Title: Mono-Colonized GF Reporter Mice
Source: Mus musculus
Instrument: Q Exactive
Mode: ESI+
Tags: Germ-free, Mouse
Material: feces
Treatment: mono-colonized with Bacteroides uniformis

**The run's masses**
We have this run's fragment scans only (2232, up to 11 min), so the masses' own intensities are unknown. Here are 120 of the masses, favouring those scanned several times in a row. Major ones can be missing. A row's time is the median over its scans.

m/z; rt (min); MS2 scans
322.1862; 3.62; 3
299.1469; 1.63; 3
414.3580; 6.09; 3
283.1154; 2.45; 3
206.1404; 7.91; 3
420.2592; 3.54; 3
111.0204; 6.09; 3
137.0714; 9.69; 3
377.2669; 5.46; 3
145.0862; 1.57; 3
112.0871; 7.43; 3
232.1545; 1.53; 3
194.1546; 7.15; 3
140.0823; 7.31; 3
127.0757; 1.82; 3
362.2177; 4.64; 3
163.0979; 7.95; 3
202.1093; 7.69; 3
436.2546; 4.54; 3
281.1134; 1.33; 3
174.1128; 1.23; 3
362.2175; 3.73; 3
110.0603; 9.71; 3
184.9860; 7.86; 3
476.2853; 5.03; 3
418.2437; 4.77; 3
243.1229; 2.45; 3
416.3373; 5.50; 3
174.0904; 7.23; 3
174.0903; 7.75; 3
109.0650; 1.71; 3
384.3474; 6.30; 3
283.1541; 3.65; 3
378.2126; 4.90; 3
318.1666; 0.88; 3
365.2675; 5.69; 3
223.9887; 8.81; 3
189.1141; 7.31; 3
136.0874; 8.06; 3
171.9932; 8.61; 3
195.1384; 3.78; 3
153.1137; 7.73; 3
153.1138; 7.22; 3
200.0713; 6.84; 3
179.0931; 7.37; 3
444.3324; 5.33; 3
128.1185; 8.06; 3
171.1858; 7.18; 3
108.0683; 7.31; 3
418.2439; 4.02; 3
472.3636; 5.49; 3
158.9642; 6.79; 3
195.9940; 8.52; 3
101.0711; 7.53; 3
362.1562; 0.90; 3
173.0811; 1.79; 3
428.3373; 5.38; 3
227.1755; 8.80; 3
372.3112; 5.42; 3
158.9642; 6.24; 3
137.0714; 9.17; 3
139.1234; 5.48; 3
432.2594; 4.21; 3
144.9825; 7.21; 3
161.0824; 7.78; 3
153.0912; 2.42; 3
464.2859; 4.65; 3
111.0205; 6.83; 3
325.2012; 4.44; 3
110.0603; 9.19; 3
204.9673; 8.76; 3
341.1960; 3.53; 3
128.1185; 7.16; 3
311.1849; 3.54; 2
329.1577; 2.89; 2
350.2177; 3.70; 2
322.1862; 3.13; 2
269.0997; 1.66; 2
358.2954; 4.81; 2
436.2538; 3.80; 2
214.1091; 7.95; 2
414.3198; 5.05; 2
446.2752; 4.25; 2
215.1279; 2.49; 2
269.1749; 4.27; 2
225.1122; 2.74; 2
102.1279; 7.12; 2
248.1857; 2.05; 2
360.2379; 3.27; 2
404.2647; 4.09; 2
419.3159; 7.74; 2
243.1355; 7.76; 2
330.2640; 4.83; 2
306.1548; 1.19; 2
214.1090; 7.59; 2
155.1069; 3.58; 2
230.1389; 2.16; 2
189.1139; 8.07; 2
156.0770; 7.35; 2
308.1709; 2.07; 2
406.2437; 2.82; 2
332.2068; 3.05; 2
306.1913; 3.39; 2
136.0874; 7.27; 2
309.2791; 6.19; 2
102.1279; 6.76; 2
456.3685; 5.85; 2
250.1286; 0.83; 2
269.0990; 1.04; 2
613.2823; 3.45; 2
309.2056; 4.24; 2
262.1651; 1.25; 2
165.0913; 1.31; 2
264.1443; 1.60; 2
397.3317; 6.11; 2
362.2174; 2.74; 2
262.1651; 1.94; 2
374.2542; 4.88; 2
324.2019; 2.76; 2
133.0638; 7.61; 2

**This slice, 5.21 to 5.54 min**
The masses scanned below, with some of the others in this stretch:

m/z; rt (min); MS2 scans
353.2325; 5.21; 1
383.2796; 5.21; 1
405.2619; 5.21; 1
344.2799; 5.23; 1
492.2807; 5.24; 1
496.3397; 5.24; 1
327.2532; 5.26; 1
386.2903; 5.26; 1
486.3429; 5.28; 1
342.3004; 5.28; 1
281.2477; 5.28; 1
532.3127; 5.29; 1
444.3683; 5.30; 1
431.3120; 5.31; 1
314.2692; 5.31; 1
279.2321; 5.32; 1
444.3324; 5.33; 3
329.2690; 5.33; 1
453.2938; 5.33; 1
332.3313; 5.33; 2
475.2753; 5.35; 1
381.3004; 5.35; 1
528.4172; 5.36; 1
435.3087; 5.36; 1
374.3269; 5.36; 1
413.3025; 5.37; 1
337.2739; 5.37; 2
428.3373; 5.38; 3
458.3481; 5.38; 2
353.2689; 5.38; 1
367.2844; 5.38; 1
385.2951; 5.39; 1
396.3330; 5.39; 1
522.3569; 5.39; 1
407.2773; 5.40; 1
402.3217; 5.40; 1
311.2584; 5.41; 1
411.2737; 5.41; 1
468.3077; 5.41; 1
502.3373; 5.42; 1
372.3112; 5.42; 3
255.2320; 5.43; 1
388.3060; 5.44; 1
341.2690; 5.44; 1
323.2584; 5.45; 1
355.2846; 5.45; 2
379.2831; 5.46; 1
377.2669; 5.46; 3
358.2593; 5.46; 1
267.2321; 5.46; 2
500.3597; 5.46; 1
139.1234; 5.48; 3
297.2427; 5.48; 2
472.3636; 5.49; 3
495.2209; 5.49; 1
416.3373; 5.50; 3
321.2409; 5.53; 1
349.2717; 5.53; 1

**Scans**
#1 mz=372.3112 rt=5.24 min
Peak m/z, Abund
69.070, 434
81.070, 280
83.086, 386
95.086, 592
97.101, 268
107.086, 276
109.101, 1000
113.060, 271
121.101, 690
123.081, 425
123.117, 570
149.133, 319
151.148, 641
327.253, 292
The ion is C21H42NO4+. Confidence 1.00.
Assigned peaks: m/z 327.253 C19H35O4+ (loss of C2H7N); m/z 151.148 C11H19+; m/z 149.133 C11H17+; m/z 123.117 C9H15+; m/z 113.060 C6H9O2+; m/z 109.101 C8H13+; m/z 107.086 C8H11+; m/z 97.101 C7H13+; m/z 95.086 C7H11+; m/z 83.086 C6H11+; m/z 81.070 C6H9+; m/z 69.070 C5H9+

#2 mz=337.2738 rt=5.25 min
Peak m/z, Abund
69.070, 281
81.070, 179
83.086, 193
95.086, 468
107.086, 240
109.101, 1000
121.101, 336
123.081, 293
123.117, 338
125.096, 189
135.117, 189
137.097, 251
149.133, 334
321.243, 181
The ion is C21H37O3+. Confidence 0.99.
Assigned peaks: m/z 321.243 C20H33O3+ (loss of CH4); m/z 149.133 C11H17+; m/z 135.117 C10H15+; m/z 125.096 C8H13O+; m/z 123.117 C9H15+; m/z 109.101 C8H13+; m/z 107.086 C8H11+; m/z 95.086 C7H11+; m/z 83.086 C6H11+; m/z 81.070 C6H9+; m/z 69.070 C5H9+

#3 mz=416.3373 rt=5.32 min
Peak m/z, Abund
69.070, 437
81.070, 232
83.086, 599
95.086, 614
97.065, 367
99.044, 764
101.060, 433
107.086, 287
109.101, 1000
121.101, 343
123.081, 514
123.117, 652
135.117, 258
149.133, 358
The ion is C23H46NO5+. Confidence 0.98.
Assigned peaks: m/z 149.133 C11H17+; m/z 135.117 C10H15+; m/z 123.117 C9H15+; m/z 109.101 C8H13+; m/z 107.086 C8H11+; m/z 101.060 C5H9O2+; m/z 99.044 C5H7O2+; m/z 97.065 C6H9O+; m/z 95.086 C7H11+; m/z 83.086 C6H11+; m/z 81.070 C6H9+; m/z 69.070 C5H9+

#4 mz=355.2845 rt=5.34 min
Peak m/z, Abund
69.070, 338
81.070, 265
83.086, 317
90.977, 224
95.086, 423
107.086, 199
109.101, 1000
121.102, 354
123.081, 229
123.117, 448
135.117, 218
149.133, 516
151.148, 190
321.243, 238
Ion C21H39O4+, likely [M+H]+ of C21H38O4; structure open. Confidence 0.78.
Assigned peaks: m/z 321.243 C20H33O3+; m/z 151.148 C11H19+; m/z 149.133 C11H17+; m/z 135.117 C10H15+; m/z 123.117 C9H15+; m/z 109.101 C8H13+; m/z 107.086 C8H11+; m/z 95.086 C7H11+; m/z 83.086 C6H11+; m/z 81.070 C6H9+; m/z 69.070 C5H9+

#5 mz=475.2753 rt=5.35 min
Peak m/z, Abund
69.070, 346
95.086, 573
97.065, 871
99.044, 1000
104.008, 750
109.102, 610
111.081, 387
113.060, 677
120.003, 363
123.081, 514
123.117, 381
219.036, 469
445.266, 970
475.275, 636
Losses from the precursor: CH2O to 445.266. Fragments with one fitting formula: 123.117 C9H15+, 113.060 C6H9O2+, 111.081 C7H11O+, 109.102 C8H13+, 99.044 C5H7O2+, 97.065 C6H9O+, 95.086 C7H11+, 69.070 C5H9+. Tentative formulas, best first: C20H43O12+, score 0.40.

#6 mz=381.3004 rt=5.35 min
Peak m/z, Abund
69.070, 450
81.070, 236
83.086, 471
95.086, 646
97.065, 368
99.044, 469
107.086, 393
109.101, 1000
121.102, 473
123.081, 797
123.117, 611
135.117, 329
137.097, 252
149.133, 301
The ion is C23H41O4+. Confidence 1.00.
Assigned peaks: m/z 149.133 C11H17+; m/z 135.117 C10H15+; m/z 123.117 C9H15+; m/z 109.101 C8H13+; m/z 107.086 C8H11+; m/z 99.044 C5H7O2+; m/z 97.065 C6H9O+; m/z 95.086 C7H11+; m/z 83.086 C6H11+; m/z 81.070 C6H9+; m/z 69.070 C5H9+

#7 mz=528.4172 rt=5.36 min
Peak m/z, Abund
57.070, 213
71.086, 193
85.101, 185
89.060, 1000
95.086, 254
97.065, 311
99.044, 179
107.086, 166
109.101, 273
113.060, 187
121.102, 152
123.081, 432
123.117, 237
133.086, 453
Fragments with one fitting formula: 133.086 C6H13O3+, 123.117 C9H15+, 113.060 C6H9O2+, 109.101 C8H13+, 107.086 C8H11+, 99.044 C5H7O2+, 97.065 C6H9O+, 95.086 C7H11+, 89.060 C4H9O2+, 85.101 C6H13+, 71.086 C5H11+, 57.070 C4H9+.

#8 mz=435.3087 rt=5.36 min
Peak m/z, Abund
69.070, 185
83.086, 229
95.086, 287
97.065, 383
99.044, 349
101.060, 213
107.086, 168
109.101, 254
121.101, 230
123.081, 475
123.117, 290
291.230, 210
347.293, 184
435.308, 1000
Ion formula probably C24H44NaO5+. This ion alone may not settle the call. Confidence 0.66.
Assigned peaks: m/z 435.308 C24H44NaO5+ precursor; m/z 347.293 C21H40NaO2+ (loss of C3H4O3); m/z 291.230 C17H32NaO2+; m/z 123.117 C9H15+; m/z 109.101 C8H13+; m/z 107.086 C8H11+; m/z 101.060 C5H9O2+; m/z 99.044 C5H7O2+; m/z 97.065 C6H9O+; m/z 95.086 C7H11+; m/z 83.086 C6H11+; m/z 69.070 C5H9+

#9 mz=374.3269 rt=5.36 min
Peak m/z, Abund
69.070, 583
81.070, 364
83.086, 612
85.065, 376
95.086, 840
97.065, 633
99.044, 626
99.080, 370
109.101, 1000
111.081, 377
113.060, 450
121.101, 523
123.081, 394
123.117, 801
Ion C21H44NO4+, likely [M+NH4]+ of C21H40O4; structure open. Confidence 0.98.
Assigned peaks: m/z 123.117 C9H15+; m/z 113.060 C6H9O2+; m/z 111.081 C7H11O+; m/z 109.101 C8H13+; m/z 99.080 C6H11O+; m/z 99.044 C5H7O2+; m/z 97.065 C6H9O+; m/z 95.086 C7H11+; m/z 85.065 C5H9O+; m/z 83.086 C6H11+; m/z 81.070 C6H9+; m/z 69.070 C5H9+

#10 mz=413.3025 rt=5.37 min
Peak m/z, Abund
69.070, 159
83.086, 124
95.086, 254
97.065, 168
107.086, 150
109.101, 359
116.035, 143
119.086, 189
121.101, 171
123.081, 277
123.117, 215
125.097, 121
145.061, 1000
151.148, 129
Tentative formulas, best first: C22H41N2O5+, score 0.75. The first would be C22H40N2O5 as [M+H]+. Under C22H41N2O5+: peaks explained: 151.148 C11H19+, 145.061 C5H9N2O3+, 125.097 C8H13O+, 123.117 C9H15+, 119.086 C9H11+, 116.035 C4H6NO3+, 109.101 C8H13+, 107.086 C8H11+, 97.065 C6H9O+, 95.086 C7H11+, 83.086 C6H11+, 69.070 C5H9+.

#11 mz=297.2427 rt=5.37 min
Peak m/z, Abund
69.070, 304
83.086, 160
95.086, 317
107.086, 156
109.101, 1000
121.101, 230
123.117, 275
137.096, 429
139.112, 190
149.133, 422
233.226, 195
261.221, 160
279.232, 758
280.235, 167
The ion is C18H33O3+. Confidence 1.00.
Assigned peaks: m/z 279.232 C18H31O2+ (loss of H2O); m/z 261.221 C18H29O+ (loss of 2 H2O); m/z 233.226 C17H29+ (loss of CH2O2 + H2O); m/z 149.133 C11H17+; m/z 139.112 C9H15O+; m/z 123.117 C9H15+; m/z 109.101 C8H13+; m/z 107.086 C8H11+; m/z 95.086 C7H11+; m/z 83.086 C6H11+; m/z 69.070 C5H9+

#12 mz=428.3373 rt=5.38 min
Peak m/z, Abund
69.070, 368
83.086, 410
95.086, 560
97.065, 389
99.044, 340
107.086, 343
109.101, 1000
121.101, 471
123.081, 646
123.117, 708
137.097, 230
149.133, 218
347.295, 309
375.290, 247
The ion is C24H46NO5+. Confidence 0.99.
Assigned peaks: m/z 375.290 C24H39O3+ (loss of 2 H2O + NH3); m/z 347.295 C23H39O2+; m/z 149.133 C11H17+; m/z 123.117 C9H15+; m/z 109.101 C8H13+; m/z 107.086 C8H11+; m/z 99.044 C5H7O2+; m/z 97.065 C6H9O+; m/z 95.086 C7H11+; m/z 83.086 C6H11+; m/z 69.070 C5H9+

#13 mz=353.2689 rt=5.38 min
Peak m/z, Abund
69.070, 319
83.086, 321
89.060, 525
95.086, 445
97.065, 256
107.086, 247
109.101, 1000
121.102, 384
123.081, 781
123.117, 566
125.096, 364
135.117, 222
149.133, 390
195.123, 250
Ion C21H37O4+, likely [M+H]+ of C21H36O4; structure open. Confidence 0.98.
Assigned peaks: m/z 149.133 C11H17+; m/z 135.117 C10H15+; m/z 125.096 C8H13O+; m/z 123.117 C9H15+; m/z 109.101 C8H13+; m/z 107.086 C8H11+; m/z 97.065 C6H9O+; m/z 95.086 C7H11+; m/z 83.086 C6H11+; m/z 69.070 C5H9+

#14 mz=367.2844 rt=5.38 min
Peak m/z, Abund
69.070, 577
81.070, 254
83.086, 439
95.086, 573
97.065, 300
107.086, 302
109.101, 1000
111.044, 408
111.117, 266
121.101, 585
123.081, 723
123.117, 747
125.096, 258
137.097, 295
The ion is C22H39O4+. Confidence 1.00.
Assigned peaks: m/z 125.096 C8H13O+; m/z 123.117 C9H15+; m/z 111.117 C8H15+; m/z 111.044 C6H7O2+; m/z 109.101 C8H13+; m/z 107.086 C8H11+; m/z 97.065 C6H9O+; m/z 95.086 C7H11+; m/z 83.086 C6H11+; m/z 81.070 C6H9+; m/z 69.070 C5H9+

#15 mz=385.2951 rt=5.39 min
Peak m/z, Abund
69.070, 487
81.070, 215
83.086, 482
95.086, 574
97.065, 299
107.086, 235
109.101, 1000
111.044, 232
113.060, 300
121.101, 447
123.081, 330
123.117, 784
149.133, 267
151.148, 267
Ion C22H41O5+, likely [M+H]+ of C22H40O5; structure open. Confidence 0.87.
Assigned peaks: m/z 151.148 C11H19+; m/z 149.133 C11H17+; m/z 123.117 C9H15+; m/z 113.060 C6H9O2+; m/z 111.044 C6H7O2+; m/z 109.101 C8H13+; m/z 107.086 C8H11+; m/z 97.065 C6H9O+; m/z 95.086 C7H11+; m/z 83.086 C6H11+; m/z 81.070 C6H9+; m/z 69.070 C5H9+

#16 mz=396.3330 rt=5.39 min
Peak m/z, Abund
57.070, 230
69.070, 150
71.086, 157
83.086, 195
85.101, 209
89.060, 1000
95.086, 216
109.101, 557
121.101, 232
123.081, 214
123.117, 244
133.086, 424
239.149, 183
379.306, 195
Ion formula probably C20H46NO6+. Confidence 0.79.
Candidates for C20H42O6 [M+NH4]+, with the chance of each: 0.10 2-[2-[2-[2-(2-decoxyethoxy)ethoxy]ethoxy]ethoxy]ethanol, CCCCCCCCCCOCCOCCOCCOCCOCCO; 0.90 not listed
Assigned peaks: m/z 379.306 C20H43O6+ (loss of NH3); m/z 239.149 C10H23O6+; m/z 133.086 C6H13O3+; m/z 123.117 C9H15+; m/z 109.101 C8H13+; m/z 95.086 C7H11+; m/z 89.060 C4H9O2+; m/z 85.101 C6H13+; m/z 83.086 C6H11+; m/z 71.086 C5H11+; m/z 69.070 C5H9+; m/z 57.070 C4H9+

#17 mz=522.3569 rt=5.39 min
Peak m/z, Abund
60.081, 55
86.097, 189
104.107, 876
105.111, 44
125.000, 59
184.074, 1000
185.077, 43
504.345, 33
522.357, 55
[M+H]+ of LPC 18:1, C26H52NO7P (rule-based lipid annotation).
Assigned peaks: m/z 522.357 C26H53NO7P+ precursor; m/z 184.074 C5H15NO4P+; m/z 125.000 C2H6O4P+; m/z 104.107 C5H14NO+; m/z 86.097 C5H12N+; m/z 60.081 C3H10N+

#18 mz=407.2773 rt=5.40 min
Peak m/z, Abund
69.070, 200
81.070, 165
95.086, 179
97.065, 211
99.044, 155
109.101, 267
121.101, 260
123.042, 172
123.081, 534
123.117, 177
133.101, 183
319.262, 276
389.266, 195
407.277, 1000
Appears at about the same time as scan 15, and the two masses fit one molecule, C22H40O5, as [M+H]+ there and [M+Na]+ here. So this ion is probably C22H40NaO5+.
Assigned peaks: m/z 407.277 C22H40NaO5+ precursor; m/z 389.266 C22H38NaO4+ (loss of H2O); m/z 319.262 C19H36NaO2+ (loss of C3H4O3); m/z 133.101 C10H13+; m/z 123.117 C9H15+; m/z 123.042 C5H8NaO2+; m/z 109.101 C8H13+; m/z 99.044 C5H7O2+; m/z 97.065 C6H9O+; m/z 95.086 C7H11+; m/z 81.070 C6H9+; m/z 69.070 C5H9+

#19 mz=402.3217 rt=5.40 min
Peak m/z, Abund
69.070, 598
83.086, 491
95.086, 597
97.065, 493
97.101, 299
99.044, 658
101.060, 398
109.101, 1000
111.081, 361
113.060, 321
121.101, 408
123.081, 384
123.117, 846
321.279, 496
Appears at about the same time as scan 15, and the two masses fit one molecule, C22H40O5, as [M+H]+ there and [M+NH4]+ here. That would make the ion C22H44NO5+.
Assigned peaks: m/z 321.279 C21H37O2+; m/z 123.117 C9H15+; m/z 113.060 C6H9O2+; m/z 111.081 C7H11O+; m/z 109.101 C8H13+; m/z 101.060 C5H9O2+; m/z 99.044 C5H7O2+; m/z 97.101 C7H13+; m/z 97.065 C6H9O+; m/z 95.086 C7H11+; m/z 83.086 C6H11+; m/z 69.070 C5H9+

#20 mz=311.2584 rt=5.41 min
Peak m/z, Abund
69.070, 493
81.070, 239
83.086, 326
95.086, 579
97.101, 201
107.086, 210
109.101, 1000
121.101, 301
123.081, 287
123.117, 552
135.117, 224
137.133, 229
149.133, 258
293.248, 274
The ion is C19H35O3+. Confidence 1.00.
Assigned peaks: m/z 293.248 C19H33O2+ (loss of H2O); m/z 149.133 C11H17+; m/z 137.133 C10H17+; m/z 135.117 C10H15+; m/z 123.117 C9H15+; m/z 109.101 C8H13+; m/z 107.086 C8H11+; m/z 97.101 C7H13+; m/z 95.086 C7H11+; m/z 83.086 C6H11+; m/z 81.070 C6H9+; m/z 69.070 C5H9+

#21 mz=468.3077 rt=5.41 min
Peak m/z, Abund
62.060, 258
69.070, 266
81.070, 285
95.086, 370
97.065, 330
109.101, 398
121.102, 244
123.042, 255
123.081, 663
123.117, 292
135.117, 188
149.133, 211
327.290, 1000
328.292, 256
Fragments are those of a lysophosphatidylethanolamine. Mass fits LPE 17:0, C22H46NO7P, as [M+H]+. The spectrum gives chain length, not branching or attachment site.
Assigned peaks: m/z 327.290 C20H39O3+; m/z 149.133 C11H17+; m/z 135.117 C10H15+; m/z 123.117 C9H15+; m/z 109.101 C8H13+; m/z 97.065 C6H9O+; m/z 95.086 C7H11+; m/z 81.070 C6H9+; m/z 69.070 C5H9+; m/z 62.060 C2H8NO+

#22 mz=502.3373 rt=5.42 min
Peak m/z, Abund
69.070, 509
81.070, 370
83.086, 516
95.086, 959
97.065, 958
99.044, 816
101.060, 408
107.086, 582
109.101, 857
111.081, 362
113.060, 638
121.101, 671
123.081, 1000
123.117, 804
Ion C26H48NO8+, likely [M+NH4]+ of C26H44O8; structure open. Confidence 0.84.
Assigned peaks: m/z 123.117 C9H15+; m/z 113.060 C6H9O2+; m/z 111.081 C7H11O+; m/z 109.101 C8H13+; m/z 107.086 C8H11+; m/z 101.060 C5H9O2+; m/z 99.044 C5H7O2+; m/z 97.065 C6H9O+; m/z 95.086 C7H11+; m/z 83.086 C6H11+; m/z 81.070 C6H9+; m/z 69.070 C5H9+

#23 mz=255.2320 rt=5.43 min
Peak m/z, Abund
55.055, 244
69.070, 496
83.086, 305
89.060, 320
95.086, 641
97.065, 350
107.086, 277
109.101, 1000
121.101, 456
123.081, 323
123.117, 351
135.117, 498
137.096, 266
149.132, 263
Ion C16H31O2+, likely [M+H]+ of C16H30O2; structure open. Confidence 0.86.
Assigned peaks: m/z 135.117 C10H15+; m/z 123.117 C9H15+; m/z 109.101 C8H13+; m/z 107.086 C8H11+; m/z 97.065 C6H9O+; m/z 95.086 C7H11+; m/z 83.086 C6H11+; m/z 69.070 C5H9+; m/z 55.055 C4H7+

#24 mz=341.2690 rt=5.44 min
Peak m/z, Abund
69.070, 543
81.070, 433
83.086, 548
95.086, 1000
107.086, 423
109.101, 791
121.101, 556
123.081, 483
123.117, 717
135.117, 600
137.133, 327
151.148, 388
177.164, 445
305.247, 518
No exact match. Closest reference: FA 18:2;O ([M+H]+ 297.2424), shifted by +44.0262 (+C2H4O). (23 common, 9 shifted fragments) Ion C20H37O4+, neutral C20H36O4. Treat the relationship as a lead only.
Assigned peaks: m/z 305.247 C20H33O2+ (loss of 2 H2O); m/z 137.133 C10H17+; m/z 135.117 C10H15+; m/z 123.117 C9H15+; m/z 109.101 C8H13+; m/z 107.086 C8H11+; m/z 95.086 C7H11+; m/z 83.086 C6H11+; m/z 81.070 C6H9+; m/z 69.070 C5H9+

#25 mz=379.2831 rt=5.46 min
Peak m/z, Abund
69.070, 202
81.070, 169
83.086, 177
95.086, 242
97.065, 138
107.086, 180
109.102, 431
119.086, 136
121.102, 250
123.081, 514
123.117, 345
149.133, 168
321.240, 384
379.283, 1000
Ion formula probably C21H40NaO4+. This ion alone may not settle the call. Confidence 0.57.
Assigned peaks: m/z 379.283 C21H40NaO4+ precursor; m/z 321.240 C18H34NaO3+ (loss of C3H6O); m/z 149.133 C11H17+; m/z 123.117 C9H15+; m/z 119.086 C9H11+; m/z 109.102 C8H13+; m/z 107.086 C8H11+; m/z 97.065 C6H9O+; m/z 95.086 C7H11+; m/z 83.086 C6H11+; m/z 81.070 C6H9+; m/z 69.070 C5H9+

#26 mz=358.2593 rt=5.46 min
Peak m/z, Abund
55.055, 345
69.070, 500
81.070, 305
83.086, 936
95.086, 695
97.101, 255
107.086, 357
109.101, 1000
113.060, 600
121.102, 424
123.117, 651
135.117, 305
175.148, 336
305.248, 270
Ion formula probably C19H36NO5+. Confidence 0.56.
Assigned peaks: m/z 175.148 C13H19+; m/z 135.117 C10H15+; m/z 123.117 C9H15+; m/z 113.060 C6H9O2+; m/z 109.101 C8H13+; m/z 107.086 C8H11+; m/z 97.101 C7H13+; m/z 95.086 C7H11+; m/z 83.086 C6H11+; m/z 81.070 C6H9+; m/z 69.070 C5H9+; m/z 55.055 C4H7+

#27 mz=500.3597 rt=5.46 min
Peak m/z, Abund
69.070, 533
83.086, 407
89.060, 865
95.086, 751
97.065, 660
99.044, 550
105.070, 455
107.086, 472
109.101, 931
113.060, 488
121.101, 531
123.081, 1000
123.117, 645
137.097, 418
Ion formula probably C27H50NO7+. Confidence 0.84.
Assigned peaks: m/z 123.117 C9H15+; m/z 113.060 C6H9O2+; m/z 109.101 C8H13+; m/z 107.086 C8H11+; m/z 105.070 C8H9+; m/z 99.044 C5H7O2+; m/z 97.065 C6H9O+; m/z 95.086 C7H11+; m/z 83.086 C6H11+; m/z 69.070 C5H9+

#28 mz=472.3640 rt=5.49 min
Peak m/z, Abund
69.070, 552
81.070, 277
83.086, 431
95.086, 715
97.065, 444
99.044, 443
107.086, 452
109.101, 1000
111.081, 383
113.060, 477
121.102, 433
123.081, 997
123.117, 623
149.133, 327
Ion C26H50NO6+, likely [M+NH4]+ of C26H46O6; structure open. Confidence 0.93.
Assigned peaks: m/z 149.133 C11H17+; m/z 123.117 C9H15+; m/z 113.060 C6H9O2+; m/z 111.081 C7H11O+; m/z 109.101 C8H13+; m/z 107.086 C8H11+; m/z 99.044 C5H7O2+; m/z 97.065 C6H9O+; m/z 95.086 C7H11+; m/z 83.086 C6H11+; m/z 81.070 C6H9+; m/z 69.070 C5H9+

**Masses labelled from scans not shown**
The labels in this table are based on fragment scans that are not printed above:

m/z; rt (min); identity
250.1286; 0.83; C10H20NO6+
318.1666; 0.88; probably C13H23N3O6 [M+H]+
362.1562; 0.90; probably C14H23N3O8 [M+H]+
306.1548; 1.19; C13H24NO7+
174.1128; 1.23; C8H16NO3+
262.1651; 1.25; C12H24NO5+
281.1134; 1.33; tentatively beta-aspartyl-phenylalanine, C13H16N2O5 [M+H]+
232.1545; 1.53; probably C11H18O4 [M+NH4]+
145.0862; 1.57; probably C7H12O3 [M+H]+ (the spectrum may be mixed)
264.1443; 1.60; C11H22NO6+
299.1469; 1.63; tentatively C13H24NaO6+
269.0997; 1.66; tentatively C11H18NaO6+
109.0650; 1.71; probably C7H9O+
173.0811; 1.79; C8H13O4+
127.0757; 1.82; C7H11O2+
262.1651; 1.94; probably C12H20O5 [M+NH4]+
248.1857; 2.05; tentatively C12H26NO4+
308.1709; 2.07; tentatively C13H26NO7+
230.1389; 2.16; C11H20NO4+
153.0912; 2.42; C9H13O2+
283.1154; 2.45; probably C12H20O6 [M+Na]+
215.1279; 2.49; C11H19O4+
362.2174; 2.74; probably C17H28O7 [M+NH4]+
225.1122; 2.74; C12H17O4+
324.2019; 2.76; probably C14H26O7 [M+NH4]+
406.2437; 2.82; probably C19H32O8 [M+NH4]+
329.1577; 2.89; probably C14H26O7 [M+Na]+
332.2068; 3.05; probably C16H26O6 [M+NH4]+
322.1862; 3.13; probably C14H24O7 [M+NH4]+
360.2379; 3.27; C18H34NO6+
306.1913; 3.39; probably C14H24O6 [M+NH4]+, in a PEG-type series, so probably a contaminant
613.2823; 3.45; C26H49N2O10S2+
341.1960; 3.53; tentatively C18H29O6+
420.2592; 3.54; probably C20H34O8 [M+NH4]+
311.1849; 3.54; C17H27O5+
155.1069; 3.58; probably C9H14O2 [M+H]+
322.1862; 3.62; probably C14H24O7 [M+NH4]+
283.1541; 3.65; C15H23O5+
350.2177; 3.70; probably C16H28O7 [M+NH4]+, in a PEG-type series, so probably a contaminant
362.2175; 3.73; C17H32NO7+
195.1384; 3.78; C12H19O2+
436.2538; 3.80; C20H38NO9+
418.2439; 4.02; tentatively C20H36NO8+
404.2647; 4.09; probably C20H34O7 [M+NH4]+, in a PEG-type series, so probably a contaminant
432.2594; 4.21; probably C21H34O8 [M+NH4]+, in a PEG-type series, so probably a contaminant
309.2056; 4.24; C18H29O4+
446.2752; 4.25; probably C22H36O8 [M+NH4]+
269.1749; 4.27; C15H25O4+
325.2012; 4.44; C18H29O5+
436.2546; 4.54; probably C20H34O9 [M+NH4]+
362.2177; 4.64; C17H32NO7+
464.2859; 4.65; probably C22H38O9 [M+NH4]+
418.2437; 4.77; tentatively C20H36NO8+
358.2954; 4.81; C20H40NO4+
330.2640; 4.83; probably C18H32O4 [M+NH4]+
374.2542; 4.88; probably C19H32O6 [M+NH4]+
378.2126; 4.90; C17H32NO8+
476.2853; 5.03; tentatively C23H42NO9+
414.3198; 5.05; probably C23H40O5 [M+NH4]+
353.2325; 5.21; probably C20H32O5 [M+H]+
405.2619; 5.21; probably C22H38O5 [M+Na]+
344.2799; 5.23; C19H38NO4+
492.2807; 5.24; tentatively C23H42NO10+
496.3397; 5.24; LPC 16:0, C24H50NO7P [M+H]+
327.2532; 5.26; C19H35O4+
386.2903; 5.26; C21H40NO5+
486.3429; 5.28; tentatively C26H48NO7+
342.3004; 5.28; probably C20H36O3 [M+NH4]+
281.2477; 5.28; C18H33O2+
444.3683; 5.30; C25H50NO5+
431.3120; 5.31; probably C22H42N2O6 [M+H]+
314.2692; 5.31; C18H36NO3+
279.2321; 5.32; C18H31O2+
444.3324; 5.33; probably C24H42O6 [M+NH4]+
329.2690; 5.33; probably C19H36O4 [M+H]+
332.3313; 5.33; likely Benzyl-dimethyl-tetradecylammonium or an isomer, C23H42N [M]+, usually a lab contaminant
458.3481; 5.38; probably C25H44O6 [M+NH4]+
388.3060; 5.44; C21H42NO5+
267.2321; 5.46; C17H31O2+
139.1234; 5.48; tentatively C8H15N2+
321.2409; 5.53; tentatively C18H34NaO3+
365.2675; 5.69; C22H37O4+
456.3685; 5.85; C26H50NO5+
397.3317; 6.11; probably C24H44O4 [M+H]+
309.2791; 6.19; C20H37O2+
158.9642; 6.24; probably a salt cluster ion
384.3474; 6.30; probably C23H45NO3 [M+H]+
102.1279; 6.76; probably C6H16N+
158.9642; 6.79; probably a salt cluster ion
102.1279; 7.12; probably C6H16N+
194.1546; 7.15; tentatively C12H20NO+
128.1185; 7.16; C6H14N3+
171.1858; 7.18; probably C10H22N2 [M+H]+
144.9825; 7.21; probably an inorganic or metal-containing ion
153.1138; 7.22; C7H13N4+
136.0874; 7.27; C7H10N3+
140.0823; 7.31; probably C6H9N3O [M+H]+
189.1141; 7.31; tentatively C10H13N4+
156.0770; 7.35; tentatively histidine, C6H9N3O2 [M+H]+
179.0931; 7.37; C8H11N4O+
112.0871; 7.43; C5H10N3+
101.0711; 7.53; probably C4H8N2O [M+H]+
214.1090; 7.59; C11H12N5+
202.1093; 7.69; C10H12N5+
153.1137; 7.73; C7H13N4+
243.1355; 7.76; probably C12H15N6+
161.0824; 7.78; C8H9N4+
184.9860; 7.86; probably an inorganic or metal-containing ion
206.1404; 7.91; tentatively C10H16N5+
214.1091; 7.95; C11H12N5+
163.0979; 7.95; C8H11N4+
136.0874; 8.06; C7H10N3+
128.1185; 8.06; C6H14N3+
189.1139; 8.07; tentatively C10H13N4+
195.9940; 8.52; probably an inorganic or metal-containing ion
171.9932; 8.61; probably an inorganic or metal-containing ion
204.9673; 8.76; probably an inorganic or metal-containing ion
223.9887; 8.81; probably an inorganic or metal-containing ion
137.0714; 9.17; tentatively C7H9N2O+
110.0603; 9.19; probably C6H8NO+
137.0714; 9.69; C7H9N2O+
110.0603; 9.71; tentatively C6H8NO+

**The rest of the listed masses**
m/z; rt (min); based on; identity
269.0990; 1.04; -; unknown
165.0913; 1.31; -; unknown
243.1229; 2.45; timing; probably [M+H-H2O]+ of the molecule that gives 283.1154 (C12H20O6)
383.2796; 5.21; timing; probably [M+H]+ of the molecule that gives 405.2619 (C22H38O5)
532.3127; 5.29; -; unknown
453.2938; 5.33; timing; probably [M+Na]+ of the molecule that gives 431.3120 (C22H42N2O6)
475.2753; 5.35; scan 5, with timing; probably [M+2Na-H]+ of the molecule that gives 431.3120 (C22H42N2O6)
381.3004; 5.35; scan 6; C23H41O4+
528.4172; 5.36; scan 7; unknown
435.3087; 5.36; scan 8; tentatively C24H44NaO5+
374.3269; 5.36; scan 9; probably C21H40O4 [M+NH4]+
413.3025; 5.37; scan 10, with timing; probably [M+H-H2O]+ of the molecule that gives 431.3120 (C22H42N2O6)
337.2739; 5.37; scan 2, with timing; probably [M+H-H2O]+ of the molecule that gives 355.2846 (C21H38O4)
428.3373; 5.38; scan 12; C24H46NO5+
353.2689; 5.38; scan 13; probably C21H36O4 [M+H]+
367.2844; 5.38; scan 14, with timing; probably [M+H-H2O]+ of the molecule that gives 385.2951 (C22H40O5)
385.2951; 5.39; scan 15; probably C22H40O5 [M+H]+
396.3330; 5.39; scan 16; tentatively C20H46NO6+
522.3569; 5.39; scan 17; LPC 18:1, C26H52NO7P [M+H]+
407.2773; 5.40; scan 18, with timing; probably [M+Na]+ of the molecule that gives 385.2951 (C22H40O5)
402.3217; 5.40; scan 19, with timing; probably [M+NH4]+ of the molecule that gives 385.2951 (C22H40O5)
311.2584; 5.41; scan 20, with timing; probably [M+H-H2O]+ of the molecule that gives 329.2690 (C19H36O4)
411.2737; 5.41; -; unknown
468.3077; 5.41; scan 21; LPE 17:0, C22H46NO7P [M+H]+
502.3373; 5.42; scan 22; probably C26H44O8 [M+NH4]+
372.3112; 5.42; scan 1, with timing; probably [M+NH4]+ of the molecule that gives 355.2846 (C21H38O4)
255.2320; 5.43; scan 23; probably C16H30O2 [M+H]+
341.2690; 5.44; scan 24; probably C20H36O4 [M+H]+
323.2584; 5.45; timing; probably [M+H-H2O]+ of the molecule that gives 341.2690 (C20H36O4)
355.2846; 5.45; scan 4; probably C21H38O4 [M+H]+
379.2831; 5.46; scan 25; tentatively C21H40NaO4+
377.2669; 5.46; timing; probably [M+Na]+ of the molecule that gives 355.2846 (C21H38O4)
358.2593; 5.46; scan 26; tentatively C19H36NO5+
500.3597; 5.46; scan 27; tentatively C27H50NO7+
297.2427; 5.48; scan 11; C18H33O3+
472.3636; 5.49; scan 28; probably C26H46O6 [M+NH4]+
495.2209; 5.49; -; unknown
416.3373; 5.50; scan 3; C23H46NO5+
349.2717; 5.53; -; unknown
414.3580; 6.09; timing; probably [M+NH4]+ of the molecule that gives 397.3317 (C24H44O4)
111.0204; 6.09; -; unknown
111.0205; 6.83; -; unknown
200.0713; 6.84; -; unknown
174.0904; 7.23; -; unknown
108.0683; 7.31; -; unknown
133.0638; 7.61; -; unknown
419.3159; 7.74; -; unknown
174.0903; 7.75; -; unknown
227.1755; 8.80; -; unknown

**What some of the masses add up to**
- At 2.45 min, 2 masses probably come from one molecule, C12H20O6: 283.1154 [M+Na]+ and 243.1229 [M+H-H2O]+.
- At 5.21 min, 2 masses probably come from one molecule, C22H38O5: 405.2619 [M+Na]+ and 383.2796 [M+H]+.
- At 5.31 min, 4 masses probably come from one molecule, C22H42N2O6: 431.3120 [M+H]+, 453.2938 [M+Na]+, 413.3025 [M+H-H2O]+ and 475.2753 [M+2Na-H]+.
- At 5.33 min, 2 masses probably come from one molecule, C19H36O4: 329.2690 [M+H]+ and 311.2584 [M+H-H2O]+.
- At 5.39 min, 4 masses probably come from one molecule, C22H40O5: 385.2951 [M+H]+, 407.2773 [M+Na]+, 402.3217 [M+NH4]+ and 367.2844 [M+H-H2O]+.
- At 5.44 min, 2 masses probably come from one molecule, C20H36O4: 341.2690 [M+H]+ and 323.2584 [M+H-H2O]+.
- At 5.45 min, 4 masses probably come from one molecule, C21H38O4: 355.2846 [M+H]+, 377.2669 [M+Na]+, 372.3112 [M+NH4]+ and 337.2739 [M+H-H2O]+.
- At 6.11 min, 2 masses probably come from one molecule, C24H44O4: 397.3317 [M+H]+ and 414.3580 [M+NH4]+.